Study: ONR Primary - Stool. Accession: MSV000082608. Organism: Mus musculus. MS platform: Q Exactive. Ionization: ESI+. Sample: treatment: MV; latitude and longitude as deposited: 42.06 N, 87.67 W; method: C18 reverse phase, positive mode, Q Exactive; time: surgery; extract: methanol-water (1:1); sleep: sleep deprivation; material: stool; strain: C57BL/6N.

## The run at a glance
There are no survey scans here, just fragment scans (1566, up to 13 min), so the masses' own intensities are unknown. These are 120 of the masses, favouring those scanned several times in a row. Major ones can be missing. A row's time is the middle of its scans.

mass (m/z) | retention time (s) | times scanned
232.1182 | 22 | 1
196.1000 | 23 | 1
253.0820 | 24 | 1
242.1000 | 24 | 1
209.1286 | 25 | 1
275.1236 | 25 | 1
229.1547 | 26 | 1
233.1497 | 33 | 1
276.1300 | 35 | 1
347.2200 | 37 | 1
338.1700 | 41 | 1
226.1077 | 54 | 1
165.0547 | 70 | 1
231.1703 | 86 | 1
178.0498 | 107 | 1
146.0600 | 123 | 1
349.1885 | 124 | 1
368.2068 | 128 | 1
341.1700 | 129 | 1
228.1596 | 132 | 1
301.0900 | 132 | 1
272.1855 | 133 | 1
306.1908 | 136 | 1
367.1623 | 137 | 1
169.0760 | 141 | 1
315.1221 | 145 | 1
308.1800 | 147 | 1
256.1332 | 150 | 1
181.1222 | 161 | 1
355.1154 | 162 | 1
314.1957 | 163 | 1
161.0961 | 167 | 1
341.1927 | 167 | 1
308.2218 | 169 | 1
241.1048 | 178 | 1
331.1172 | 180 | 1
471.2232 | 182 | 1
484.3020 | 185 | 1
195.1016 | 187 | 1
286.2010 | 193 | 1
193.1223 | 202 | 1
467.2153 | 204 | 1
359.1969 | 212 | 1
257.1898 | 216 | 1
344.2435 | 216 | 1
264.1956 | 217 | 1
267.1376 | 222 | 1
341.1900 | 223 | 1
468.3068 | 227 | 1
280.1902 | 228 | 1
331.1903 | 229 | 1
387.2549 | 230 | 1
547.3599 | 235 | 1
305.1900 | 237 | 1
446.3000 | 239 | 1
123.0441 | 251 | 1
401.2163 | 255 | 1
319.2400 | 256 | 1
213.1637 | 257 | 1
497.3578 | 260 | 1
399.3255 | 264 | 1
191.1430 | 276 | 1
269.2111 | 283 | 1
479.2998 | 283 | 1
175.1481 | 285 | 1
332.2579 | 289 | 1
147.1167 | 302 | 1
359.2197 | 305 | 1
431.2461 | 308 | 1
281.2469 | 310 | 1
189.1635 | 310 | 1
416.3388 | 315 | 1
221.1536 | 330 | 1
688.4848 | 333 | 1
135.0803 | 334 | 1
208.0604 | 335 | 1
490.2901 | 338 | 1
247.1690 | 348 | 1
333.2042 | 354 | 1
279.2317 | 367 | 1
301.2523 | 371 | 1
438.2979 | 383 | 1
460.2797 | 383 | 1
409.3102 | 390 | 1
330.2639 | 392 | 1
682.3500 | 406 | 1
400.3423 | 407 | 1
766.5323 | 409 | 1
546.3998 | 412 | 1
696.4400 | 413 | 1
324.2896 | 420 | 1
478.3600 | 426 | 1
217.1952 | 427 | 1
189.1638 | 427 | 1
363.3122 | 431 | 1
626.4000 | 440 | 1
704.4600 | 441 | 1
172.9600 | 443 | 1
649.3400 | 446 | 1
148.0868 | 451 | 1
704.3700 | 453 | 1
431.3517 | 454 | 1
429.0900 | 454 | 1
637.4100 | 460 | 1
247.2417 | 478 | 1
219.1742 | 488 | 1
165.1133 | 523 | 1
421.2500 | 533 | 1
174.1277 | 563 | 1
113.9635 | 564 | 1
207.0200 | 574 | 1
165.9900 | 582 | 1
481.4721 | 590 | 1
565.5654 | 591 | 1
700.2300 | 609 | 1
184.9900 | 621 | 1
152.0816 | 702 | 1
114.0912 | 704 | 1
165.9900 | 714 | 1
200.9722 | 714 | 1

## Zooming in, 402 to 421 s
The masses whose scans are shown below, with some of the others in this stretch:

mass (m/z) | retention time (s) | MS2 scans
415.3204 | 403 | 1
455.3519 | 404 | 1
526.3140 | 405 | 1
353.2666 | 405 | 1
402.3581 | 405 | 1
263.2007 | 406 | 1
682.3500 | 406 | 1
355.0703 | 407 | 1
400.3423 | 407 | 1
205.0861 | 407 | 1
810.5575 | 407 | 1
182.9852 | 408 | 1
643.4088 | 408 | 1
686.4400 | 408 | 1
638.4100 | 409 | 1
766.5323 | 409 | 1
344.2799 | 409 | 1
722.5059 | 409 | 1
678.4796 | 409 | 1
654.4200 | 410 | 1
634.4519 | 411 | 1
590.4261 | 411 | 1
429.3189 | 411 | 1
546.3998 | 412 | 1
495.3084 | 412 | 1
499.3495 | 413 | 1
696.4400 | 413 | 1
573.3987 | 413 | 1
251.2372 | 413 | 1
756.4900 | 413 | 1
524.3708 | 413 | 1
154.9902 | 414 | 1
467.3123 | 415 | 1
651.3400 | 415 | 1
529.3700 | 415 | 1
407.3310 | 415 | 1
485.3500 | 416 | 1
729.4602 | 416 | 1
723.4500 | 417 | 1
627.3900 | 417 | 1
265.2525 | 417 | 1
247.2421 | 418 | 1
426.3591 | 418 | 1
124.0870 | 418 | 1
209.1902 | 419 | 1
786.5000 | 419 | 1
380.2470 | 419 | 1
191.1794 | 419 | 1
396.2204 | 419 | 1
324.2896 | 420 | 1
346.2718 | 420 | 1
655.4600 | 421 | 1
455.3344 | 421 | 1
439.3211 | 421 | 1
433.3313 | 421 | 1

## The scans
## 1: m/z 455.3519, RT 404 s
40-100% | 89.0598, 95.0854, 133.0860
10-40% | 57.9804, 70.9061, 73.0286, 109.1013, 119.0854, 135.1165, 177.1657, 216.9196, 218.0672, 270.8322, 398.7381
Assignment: The ion is C30H47O3+. (p = 0.94).
Fragment ions: 135.1165 C10H15+; 119.0854 C9H11+; 109.1013 C8H13+; 95.0854 C7H11+; 73.0286 C3H5O2+

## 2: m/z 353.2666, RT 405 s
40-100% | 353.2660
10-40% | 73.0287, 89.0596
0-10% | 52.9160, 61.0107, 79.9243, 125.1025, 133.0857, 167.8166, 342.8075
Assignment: Small ions: 89.0596 C4H9O2+, 73.0287 C3H5O2+. Often a marker: 89.0596 (polyethylene glycol unit); isomers are possible.

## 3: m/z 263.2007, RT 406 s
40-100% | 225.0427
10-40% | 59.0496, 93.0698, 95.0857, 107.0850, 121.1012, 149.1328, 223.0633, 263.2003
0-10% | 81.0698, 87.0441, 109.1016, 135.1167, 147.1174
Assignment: The ion is C17H27O2+.

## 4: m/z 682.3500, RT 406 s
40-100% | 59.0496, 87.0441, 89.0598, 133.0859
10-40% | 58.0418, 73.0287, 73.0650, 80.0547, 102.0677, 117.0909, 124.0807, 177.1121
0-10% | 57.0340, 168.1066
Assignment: Small ions: 133.0859 C6H13O3+, 117.0909 C6H13O2+, 89.0598 C4H9O2+, 87.0441 C4H7O2+, 73.0650 C4H9O+, 73.0287 C3H5O2+, 59.0496 C3H7O+. Often a marker: 133.0859 (polyethylene glycol unit), 89.0598 (polyethylene glycol unit); isomers are possible.

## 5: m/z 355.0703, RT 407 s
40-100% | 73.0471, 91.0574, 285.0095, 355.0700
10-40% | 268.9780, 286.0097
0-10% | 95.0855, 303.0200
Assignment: Reads as siloxane background ion. (p = 0.95)

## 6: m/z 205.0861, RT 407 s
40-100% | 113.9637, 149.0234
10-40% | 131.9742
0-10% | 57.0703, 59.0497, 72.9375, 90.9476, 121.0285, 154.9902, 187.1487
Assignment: Likely Monobutyl phthalate, CCCCOC(=O)c1ccccc1C(=O)O (C12H14O4, [M+H-H2O]+). Much of the strong signal is not assigned to this ion.

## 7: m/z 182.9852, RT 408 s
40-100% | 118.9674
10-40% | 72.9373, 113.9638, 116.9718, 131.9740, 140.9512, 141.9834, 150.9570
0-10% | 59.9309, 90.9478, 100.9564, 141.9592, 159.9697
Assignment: Reads as inorganic or metal-containing ion. (p = 0.80)

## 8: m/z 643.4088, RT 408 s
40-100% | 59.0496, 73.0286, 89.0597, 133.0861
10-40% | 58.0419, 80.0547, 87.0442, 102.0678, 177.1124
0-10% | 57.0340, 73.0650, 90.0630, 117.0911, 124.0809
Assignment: Small ions: 133.0861 C6H13O3+, 117.0911 C6H13O2+, 89.0597 C4H9O2+, 87.0442 C4H7O2+, 73.0286 C3H5O2+, 59.0496 C3H7O+, 57.0340 C3H5O+. Often a marker: 133.0861 (polyethylene glycol unit), 89.0597 (polyethylene glycol unit); isomers are possible.

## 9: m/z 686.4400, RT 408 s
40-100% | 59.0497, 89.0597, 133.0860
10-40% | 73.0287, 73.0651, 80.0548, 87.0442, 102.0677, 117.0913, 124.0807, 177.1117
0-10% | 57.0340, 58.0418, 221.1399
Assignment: Small ions: 133.0860 C6H13O3+, 117.0913 C6H13O2+, 89.0597 C4H9O2+, 87.0442 C4H7O2+, 73.0651 C4H9O+, 73.0287 C3H5O2+, 59.0497 C3H7O+, 57.0340 C3H5O+. Often a marker: 133.0860 (polyethylene glycol unit), 89.0597 (polyethylene glycol unit); isomers are possible.

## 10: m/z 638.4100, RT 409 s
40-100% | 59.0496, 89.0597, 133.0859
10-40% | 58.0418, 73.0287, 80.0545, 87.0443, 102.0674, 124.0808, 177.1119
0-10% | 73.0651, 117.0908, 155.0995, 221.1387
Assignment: Formula candidates: C31H60NO12+ 0.54. If C31H60NO12+: fragments: 221.1387 C10H21O5+, 177.1119 C8H17O4+, 133.0859 C6H13O3+, 117.0908 C6H13O2+, 89.0597 C4H9O2+, 87.0443 C4H7O2+, 73.0651 C4H9O+, 73.0287 C3H5O2+, 59.0496 C3H7O+.

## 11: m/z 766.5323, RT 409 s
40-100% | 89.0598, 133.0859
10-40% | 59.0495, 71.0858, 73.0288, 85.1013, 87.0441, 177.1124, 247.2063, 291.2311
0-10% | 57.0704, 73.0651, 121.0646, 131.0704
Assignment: [M+NH4]+ of C39H72O13; a weak lead is CCCCCCCCCc1ccc(OCCOCCOCCOCCOCCOCCOCCOCCOCCOCCOCCOCCO)cc1 or something close to it. (p = 0.53). Class: Phenol ethers.
Chance of each structure for C39H72O13 [M+NH4]+: CCCCCCCCCc1ccc(OCCOCCOCCOCCOCCOCCOCCOCCOCCOCCOCCOCCO)cc1, p=0.34; CCCCCCC(C)(C)c1ccc(OCCOCCOCCOCCOCCOCCOCCOCCOCCOCCOCCOCCO)cc1, p=0.10; CCC(C)CCC(CC)c1ccc(OCCOCCOCCOCCOCCOCCOCCOCCOCCOCCOCCOCCO)cc1, p=0.06; CCCCC(CCCC)c1ccc(OCCOCCOCCOCCOCCOCCOCCOCCOCCOCCOCCOCCO)cc1, p=0.03; not listed, p=0.47
Fragment ions: 291.2311 C19H31O2+; 247.2063 C17H27O+; 177.1124 C8H17O4+; 133.0859 C6H13O3+; 131.0704 C6H11O3+; 121.0646 C8H9O+; 89.0598 C4H9O2+; 87.0441 C4H7O2+; 85.1013 C6H13+; 73.0651 C4H9O+; 73.0288 C3H5O2+; 71.0858 C5H11+; 59.0495 C3H7O+; 57.0704 C4H9+

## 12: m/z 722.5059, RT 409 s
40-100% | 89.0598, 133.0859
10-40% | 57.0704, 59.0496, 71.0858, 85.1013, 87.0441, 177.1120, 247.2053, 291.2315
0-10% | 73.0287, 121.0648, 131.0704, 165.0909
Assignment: [M+NH4]+ of C37H68O12; a weak lead is CCCCCCCCCc1ccc(OCCOCCOCCOCCOCCOCCOCCOCCOCCOCCOCCO)cc1 or something close to it. (p = 0.52). Class: Phenol ethers.
Chance of each structure for C37H68O12 [M+NH4]+: CCCCCCCCCc1ccc(OCCOCCOCCOCCOCCOCCOCCOCCOCCOCCOCCO)cc1, p=0.37; CCCCCCC(C)(C)c1ccc(OCCOCCOCCOCCOCCOCCOCCOCCOCCOCCOCCO)cc1, p=0.11; CCC(C)CCC(CC)c1ccc(OCCOCCOCCOCCOCCOCCOCCOCCOCCOCCOCCO)cc1, p=0.06; not listed, p=0.46
Fragment ions: 291.2315 C19H31O2+; 247.2053 C17H27O+; 177.1120 C8H17O4+; 165.0909 C10H13O2+; 133.0859 C6H13O3+; 131.0704 C6H11O3+; 121.0648 C8H9O+; 89.0598 C4H9O2+; 87.0441 C4H7O2+; 85.1013 C6H13+; 73.0287 C3H5O2+; 71.0858 C5H11+; 59.0496 C3H7O+; 57.0704 C4H9+

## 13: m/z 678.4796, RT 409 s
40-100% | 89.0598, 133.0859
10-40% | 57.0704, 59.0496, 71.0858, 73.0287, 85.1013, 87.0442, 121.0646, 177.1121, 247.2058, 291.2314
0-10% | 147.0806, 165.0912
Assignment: Likely formula C35H64O11 ([M+NH4]+, ion C35H68NO11+). (p = 0.97). Class: Phenol ethers.
Chance of each structure for C35H64O11 [M+NH4]+: CCCCCCCCCc1ccc(OCCOCCOCCOCCOCCOCCOCCOCCOCCOCCO)cc1, p=0.29; CCCCCCC(C)(C)c1ccc(OCCOCCOCCOCCOCCOCCOCCOCCOCCOCCO)cc1, p=0.14; CC(C)C(C)CC(C)(C)c1ccc(OCCOCCOCCOCCOCCOCCOCCOCCOCCOCCO)cc1, p=0.06; CC(C)CCCCCCc1ccc(OCCOCCOCCOCCOCCOCCOCCOCCOCCOCCO)cc1, p=0.03; not listed, p=0.48
Fragment ions: 291.2314 C19H31O2+; 247.2058 C17H27O+; 177.1121 C8H17O4+; 165.0912 C10H13O2+; 147.0806 C10H11O+; 133.0859 C6H13O3+; 121.0646 C8H9O+; 89.0598 C4H9O2+; 87.0442 C4H7O2+; 85.1013 C6H13+; 73.0287 C3H5O2+; 71.0858 C5H11+; 59.0496 C3H7O+; 57.0704 C4H9+

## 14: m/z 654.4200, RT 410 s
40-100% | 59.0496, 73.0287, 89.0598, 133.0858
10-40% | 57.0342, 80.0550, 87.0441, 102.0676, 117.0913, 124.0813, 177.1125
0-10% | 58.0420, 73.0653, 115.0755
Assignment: Formula candidates: C35H60NO10+ 0.57. If C35H60NO10+: peaks explained: 117.0913 C6H13O2+, 115.0755 C6H11O2+, 87.0441 C4H7O2+, 73.0653 C4H9O+, 73.0287 C3H5O2+, 59.0496 C3H7O+, 57.0342 C3H5O+.

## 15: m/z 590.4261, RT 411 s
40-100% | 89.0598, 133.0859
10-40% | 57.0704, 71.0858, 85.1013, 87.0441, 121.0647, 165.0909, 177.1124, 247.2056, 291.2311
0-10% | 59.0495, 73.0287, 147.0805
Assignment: [M+NH4]+ of C31H56O9; a weak lead is CCCCCCCCCc1ccc(OCCOCCOCCOCCOCCOCCOCCOCCO)cc1 or something close to it. (p = 0.53). Class: Phenol ethers.
Chance of each structure for C31H56O9 [M+NH4]+: CCCCCCCCCc1ccc(OCCOCCOCCOCCOCCOCCOCCOCCO)cc1, p=0.42; CCCCCCC(C)(C)c1ccc(OCCOCCOCCOCCOCCOCCOCCOCCO)cc1, p=0.07; CCC(C)CCC(CC)c1ccc(OCCOCCOCCOCCOCCOCCOCCOCCO)cc1, p=0.03; not listed, p=0.48
Fragment ions: 291.2311 C19H31O2+; 247.2056 C17H27O+; 165.0909 C10H13O2+; 147.0805 C10H11O+; 121.0647 C8H9O+; 87.0441 C4H7O2+; 85.1013 C6H13+; 73.0287 C3H5O2+; 71.0858 C5H11+; 59.0495 C3H7O+; 57.0704 C4H9+

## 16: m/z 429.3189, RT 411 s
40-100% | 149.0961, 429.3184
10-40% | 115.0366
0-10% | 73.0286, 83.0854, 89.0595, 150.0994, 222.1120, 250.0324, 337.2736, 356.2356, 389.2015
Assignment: Likely formula C22H46O6 ([M+Na]+, ion C22H46NaO6+). (p = 0.73).
Fragment ions: 429.3184 precursor; 337.2736 C21H37O3+; 149.0961 C10H13O+; 115.0366 C3H8NaO3+; 73.0286 C3H5O2+

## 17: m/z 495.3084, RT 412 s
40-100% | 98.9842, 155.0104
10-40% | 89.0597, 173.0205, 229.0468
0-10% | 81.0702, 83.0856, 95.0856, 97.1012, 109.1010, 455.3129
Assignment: Likely formula C24H47O8P ([M+H]+, ion C24H48O8P+). (p = 0.98). Class: Glycerophospholipids.
Fragment ions: 229.0468 C6H14O7P+; 173.0205 C3H10O6P+; 155.0104 C3H8O5P+; 109.1010 C8H13+; 98.9842 H4O4P+; 95.0856 C7H11+; 89.0597 C4H9O2+; 81.0702 C6H9+

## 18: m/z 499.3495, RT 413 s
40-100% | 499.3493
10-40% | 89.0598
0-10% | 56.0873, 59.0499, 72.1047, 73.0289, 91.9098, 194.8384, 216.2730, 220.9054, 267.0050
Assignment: Ion formula probably C28H48N2NaO4+. This ion alone may not settle the call.

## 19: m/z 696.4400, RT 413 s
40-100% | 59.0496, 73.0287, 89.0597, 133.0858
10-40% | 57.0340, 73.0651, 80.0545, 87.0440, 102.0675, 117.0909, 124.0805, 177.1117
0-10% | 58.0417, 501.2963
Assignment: Small ions: 133.0858 C6H13O3+, 117.0909 C6H13O2+, 89.0597 C4H9O2+, 87.0440 C4H7O2+, 73.0651 C4H9O+, 73.0287 C3H5O2+, 59.0496 C3H7O+, 57.0340 C3H5O+. Often a marker: 133.0858 (polyethylene glycol unit), 89.0597 (polyethylene glycol unit); isomers are possible.

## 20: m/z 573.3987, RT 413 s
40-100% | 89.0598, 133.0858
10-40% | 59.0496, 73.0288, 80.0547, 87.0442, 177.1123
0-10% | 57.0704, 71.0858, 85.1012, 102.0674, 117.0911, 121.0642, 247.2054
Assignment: Elutes with scan 15, and the two masses fit one molecule, C31H56O9, as [M+NH4]+ there and [M+H]+ here. So this ion is probably C31H57O9+.
Fragment ions: 247.2054 C17H27O+; 121.0642 C8H9O+; 117.0911 C6H13O2+; 87.0442 C4H7O2+; 85.1012 C6H13+; 73.0288 C3H5O2+; 71.0858 C5H11+; 59.0496 C3H7O+; 57.0704 C4H9+

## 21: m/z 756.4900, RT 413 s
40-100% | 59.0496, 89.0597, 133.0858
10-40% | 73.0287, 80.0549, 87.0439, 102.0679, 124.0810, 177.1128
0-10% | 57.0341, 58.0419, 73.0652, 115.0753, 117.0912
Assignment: Formula candidates: C40H70NO12+ 0.65. The first would be C40H69NO12 as [M+H]+. If C40H70NO12+: fragment formulas: 177.1128 C8H17O4+, 133.0858 C6H13O3+, 117.0912 C6H13O2+, 115.0753 C6H11O2+, 89.0597 C4H9O2+, 87.0439 C4H7O2+, 73.0652 C4H9O+, 73.0287 C3H5O2+, 59.0496 C3H7O+, 57.0341 C3H5O+.

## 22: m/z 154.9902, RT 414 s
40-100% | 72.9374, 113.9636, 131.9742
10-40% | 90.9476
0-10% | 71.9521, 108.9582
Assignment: Reads as inorganic or metal-containing ion. (p = 0.80)

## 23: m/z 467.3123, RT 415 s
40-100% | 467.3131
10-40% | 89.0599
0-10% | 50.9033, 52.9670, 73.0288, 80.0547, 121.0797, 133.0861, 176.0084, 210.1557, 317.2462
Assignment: Small ions: 133.0861 C6H13O3+, 89.0599 C4H9O2+, 73.0288 C3H5O2+. Often a marker: 133.0861 (polyethylene glycol unit), 89.0599 (polyethylene glycol unit); isomers are possible. Formula candidates: C23H48O7P+ 0.22.

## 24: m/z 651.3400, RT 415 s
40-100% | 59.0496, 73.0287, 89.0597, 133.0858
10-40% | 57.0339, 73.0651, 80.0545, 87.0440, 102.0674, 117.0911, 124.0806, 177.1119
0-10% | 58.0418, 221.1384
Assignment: Ion formula probably C34H51O12+. (p = 0.51).
Fragment ions: 221.1384 C10H21O5+; 177.1119 C8H17O4+; 133.0858 C6H13O3+; 117.0911 C6H13O2+; 89.0597 C4H9O2+; 87.0440 C4H7O2+; 73.0651 C4H9O+; 73.0287 C3H5O2+; 59.0496 C3H7O+; 57.0339 C3H5O+

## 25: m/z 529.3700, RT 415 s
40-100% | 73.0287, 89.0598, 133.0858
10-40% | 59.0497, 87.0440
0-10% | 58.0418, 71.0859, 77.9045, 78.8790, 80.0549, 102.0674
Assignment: Small ions: 133.0858 C6H13O3+, 89.0598 C4H9O2+, 87.0440 C4H7O2+, 73.0287 C3H5O2+, 71.0859 C5H11+, 59.0497 C3H7O+. Often a marker: 133.0858 (polyethylene glycol unit), 89.0598 (polyethylene glycol unit); isomers are possible. Formula candidates: C27H54NaO8+ 0.10.

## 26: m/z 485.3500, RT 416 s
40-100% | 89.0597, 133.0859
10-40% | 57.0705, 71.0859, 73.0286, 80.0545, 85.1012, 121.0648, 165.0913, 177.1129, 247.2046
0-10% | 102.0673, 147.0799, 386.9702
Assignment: [M+H]+ of C27H48O7; a weak lead is CCCCCCCCCc1ccc(OCCOCCOCCOCCOCCOCCO)cc1 or something close to it. (p = 0.52). Class: Phenol ethers.
Chance of each structure for C27H48O7 [M+H]+: CCCCCCCCCc1ccc(OCCOCCOCCOCCOCCOCCO)cc1, p=0.32; CCCCCCC(C)(C)c1ccc(OCCOCCOCCOCCOCCOCCO)cc1, p=0.12; CCC(C)CCC(CC)c1ccc(OCCOCCOCCOCCOCCOCCO)cc1, p=0.04; not listed, p=0.52
Fragment ions: 165.0913 C10H13O2+; 147.0799 C10H11O+; 121.0648 C8H9O+; 85.1012 C6H13+; 73.0286 C3H5O2+; 71.0859 C5H11+; 57.0705 C4H9+

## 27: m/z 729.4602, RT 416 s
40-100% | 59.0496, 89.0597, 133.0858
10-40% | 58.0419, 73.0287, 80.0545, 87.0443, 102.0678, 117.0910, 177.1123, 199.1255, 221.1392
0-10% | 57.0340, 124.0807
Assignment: Small ions: 133.0858 C6H13O3+, 117.0910 C6H13O2+, 89.0597 C4H9O2+, 87.0443 C4H7O2+, 73.0287 C3H5O2+, 59.0496 C3H7O+, 57.0340 C3H5O+. Often a marker: 133.0858 (polyethylene glycol unit), 89.0597 (polyethylene glycol unit); isomers are possible. Formula candidates: C42H65O10+ 0.09.

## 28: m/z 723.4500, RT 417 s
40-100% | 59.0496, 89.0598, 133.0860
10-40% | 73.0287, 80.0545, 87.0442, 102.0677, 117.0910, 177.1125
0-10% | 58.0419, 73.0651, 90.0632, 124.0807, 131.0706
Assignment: Small ions: 133.0860 C6H13O3+, 117.0910 C6H13O2+, 89.0598 C4H9O2+, 87.0442 C4H7O2+, 73.0287 C3H5O2+, 59.0496 C3H7O+. Often a marker: 133.0860 (polyethylene glycol unit), 89.0598 (polyethylene glycol unit); isomers are possible. Formula candidates: C36H67O14+ 0.15.

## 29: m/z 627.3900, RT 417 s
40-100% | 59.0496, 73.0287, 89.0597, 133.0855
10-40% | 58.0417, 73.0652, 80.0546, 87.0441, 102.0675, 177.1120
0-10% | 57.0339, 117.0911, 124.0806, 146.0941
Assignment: Small ions: 89.0597 C4H9O2+, 87.0441 C4H7O2+, 73.0652 C4H9O+, 73.0287 C3H5O2+, 59.0496 C3H7O+, 57.0339 C3H5O+. Often a marker: 89.0597 (polyethylene glycol unit); isomers are possible. Formula candidates: C37H55O8+ 0.46.

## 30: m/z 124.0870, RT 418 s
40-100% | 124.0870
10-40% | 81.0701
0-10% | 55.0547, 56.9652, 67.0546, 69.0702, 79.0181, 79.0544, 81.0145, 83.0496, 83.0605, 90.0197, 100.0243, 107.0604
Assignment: The ion is C6H10N3+.

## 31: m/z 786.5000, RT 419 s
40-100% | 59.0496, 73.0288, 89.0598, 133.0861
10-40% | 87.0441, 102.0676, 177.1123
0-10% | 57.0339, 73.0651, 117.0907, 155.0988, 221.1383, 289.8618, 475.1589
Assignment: Small ions: 133.0861 C6H13O3+, 89.0598 C4H9O2+, 87.0441 C4H7O2+, 73.0651 C4H9O+, 73.0288 C3H5O2+, 59.0496 C3H7O+, 57.0339 C3H5O+. Often a marker: 133.0861 (polyethylene glycol unit), 89.0598 (polyethylene glycol unit); isomers are possible.

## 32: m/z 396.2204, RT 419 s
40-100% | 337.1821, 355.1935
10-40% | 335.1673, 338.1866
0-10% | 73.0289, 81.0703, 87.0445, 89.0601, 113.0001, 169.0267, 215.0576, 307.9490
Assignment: Formula candidates: C21H34NO4S+ 0.73. The first would be C21H33NO4S as [M+H]+. If C21H34NO4S+: peaks explained: 355.1935 C19H31O4S+, 337.1821 C19H29O3S+, 335.1673 C19H27O3S+.

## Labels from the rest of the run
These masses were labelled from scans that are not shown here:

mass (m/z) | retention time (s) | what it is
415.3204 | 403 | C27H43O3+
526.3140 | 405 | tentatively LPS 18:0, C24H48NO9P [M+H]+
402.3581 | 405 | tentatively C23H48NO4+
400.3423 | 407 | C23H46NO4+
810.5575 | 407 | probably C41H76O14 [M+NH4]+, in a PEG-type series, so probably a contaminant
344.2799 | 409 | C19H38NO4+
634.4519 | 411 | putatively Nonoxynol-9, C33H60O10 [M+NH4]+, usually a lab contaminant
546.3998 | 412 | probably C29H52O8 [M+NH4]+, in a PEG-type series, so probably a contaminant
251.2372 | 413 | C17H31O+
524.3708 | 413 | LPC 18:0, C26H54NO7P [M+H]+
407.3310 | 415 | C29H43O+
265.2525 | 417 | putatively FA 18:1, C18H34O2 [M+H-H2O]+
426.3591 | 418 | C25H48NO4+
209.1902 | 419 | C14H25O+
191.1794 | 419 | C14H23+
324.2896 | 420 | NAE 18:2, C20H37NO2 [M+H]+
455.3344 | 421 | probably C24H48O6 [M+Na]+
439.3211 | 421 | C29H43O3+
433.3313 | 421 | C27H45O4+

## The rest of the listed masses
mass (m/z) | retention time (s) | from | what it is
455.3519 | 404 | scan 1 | C30H47O3+
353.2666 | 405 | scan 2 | unknown
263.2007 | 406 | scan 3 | probably C17H27O2+
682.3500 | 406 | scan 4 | unknown
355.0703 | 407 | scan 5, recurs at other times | probably a siloxane background ion (perhaps background, or a peak's tail)
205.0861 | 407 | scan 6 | likely Monobutyl phthalate, C12H14O4 [M+H-H2O]+ (the spectrum may be mixed), usually a lab contaminant
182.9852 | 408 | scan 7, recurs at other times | probably an inorganic or metal-containing ion (perhaps background, or a peak's tail)
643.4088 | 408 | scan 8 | unknown
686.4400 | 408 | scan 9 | unknown
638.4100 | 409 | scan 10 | unknown
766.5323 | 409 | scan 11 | tentatively CCCCCCCCCc1ccc(OCCOCCOCCOCCOCCOCCOCCOCCOCCOCCOCCOCCO)cc1 or an isomer, C39H72O13 [M+NH4]+, usually a lab contaminant
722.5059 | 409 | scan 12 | tentatively CCCCCCCCCc1ccc(OCCOCCOCCOCCOCCOCCOCCOCCOCCOCCOCCO)cc1 or an isomer, C37H68O12 [M+NH4]+, usually a lab contaminant
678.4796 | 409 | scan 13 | probably C35H64O11 [M+NH4]+, in a PEG-type series, so probably a contaminant
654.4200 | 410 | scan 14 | unknown
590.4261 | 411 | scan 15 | tentatively CCCCCCCCCc1ccc(OCCOCCOCCOCCOCCOCCOCCOCCO)cc1 or an isomer, C31H56O9 [M+NH4]+, usually a lab contaminant
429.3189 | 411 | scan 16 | probably C22H46O6 [M+Na]+
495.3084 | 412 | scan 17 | probably C24H47O8P [M+H]+
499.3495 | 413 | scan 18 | tentatively C28H48N2NaO4+
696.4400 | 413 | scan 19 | unknown
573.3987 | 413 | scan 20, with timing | probably [M+H]+ of the molecule that gives 590.4261 (tentatively CCCCCCCCCc1ccc(OCCOCCOCCOCCOCCOCCOCCOCCO)cc1 or an isomer), usually a lab contaminant
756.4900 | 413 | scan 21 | unknown
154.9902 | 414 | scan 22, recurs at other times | probably an inorganic or metal-containing ion (perhaps background, or a peak's tail)
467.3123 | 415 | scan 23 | unknown
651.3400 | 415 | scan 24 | tentatively C34H51O12+
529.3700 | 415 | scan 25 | unknown
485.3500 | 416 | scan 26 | tentatively CCCCCCCCCc1ccc(OCCOCCOCCOCCOCCOCCO)cc1 or an isomer, C27H48O7 [M+H]+, usually a lab contaminant
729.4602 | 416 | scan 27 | unknown
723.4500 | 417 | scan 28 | unknown
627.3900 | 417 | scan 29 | unknown
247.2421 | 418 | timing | probably [M+H-2H2O]+ of the molecule that gives 265.2525 (putatively FA 18:1)
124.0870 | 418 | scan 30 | probably C6H10N3+
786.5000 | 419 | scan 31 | unknown
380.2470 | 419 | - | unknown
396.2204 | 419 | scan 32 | unknown
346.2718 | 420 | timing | probably [M+Na]+ of the molecule that gives 324.2896 (NAE 18:2)
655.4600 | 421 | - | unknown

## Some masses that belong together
- At 411 s, 2 masses probably come from one molecule, tentatively CCCCCCCCCc1ccc(OCCOCCOCCOCCOCCOCCOCCOCCO)cc1 or an isomer (C31H56O9), usually a lab contaminant: 590.4261 [M+NH4]+ and 573.3987 [M+H]+.
- At 417 s, 2 masses probably come from one molecule, putatively FA 18:1 (C18H34O2): 265.2525 [M+H-H2O]+ and 247.2421 [M+H-2H2O]+.
- At 420 s, 2 masses probably come from one molecule, NAE 18:2 (C20H37NO2): 324.2896 [M+H]+ and 346.2718 [M+Na]+.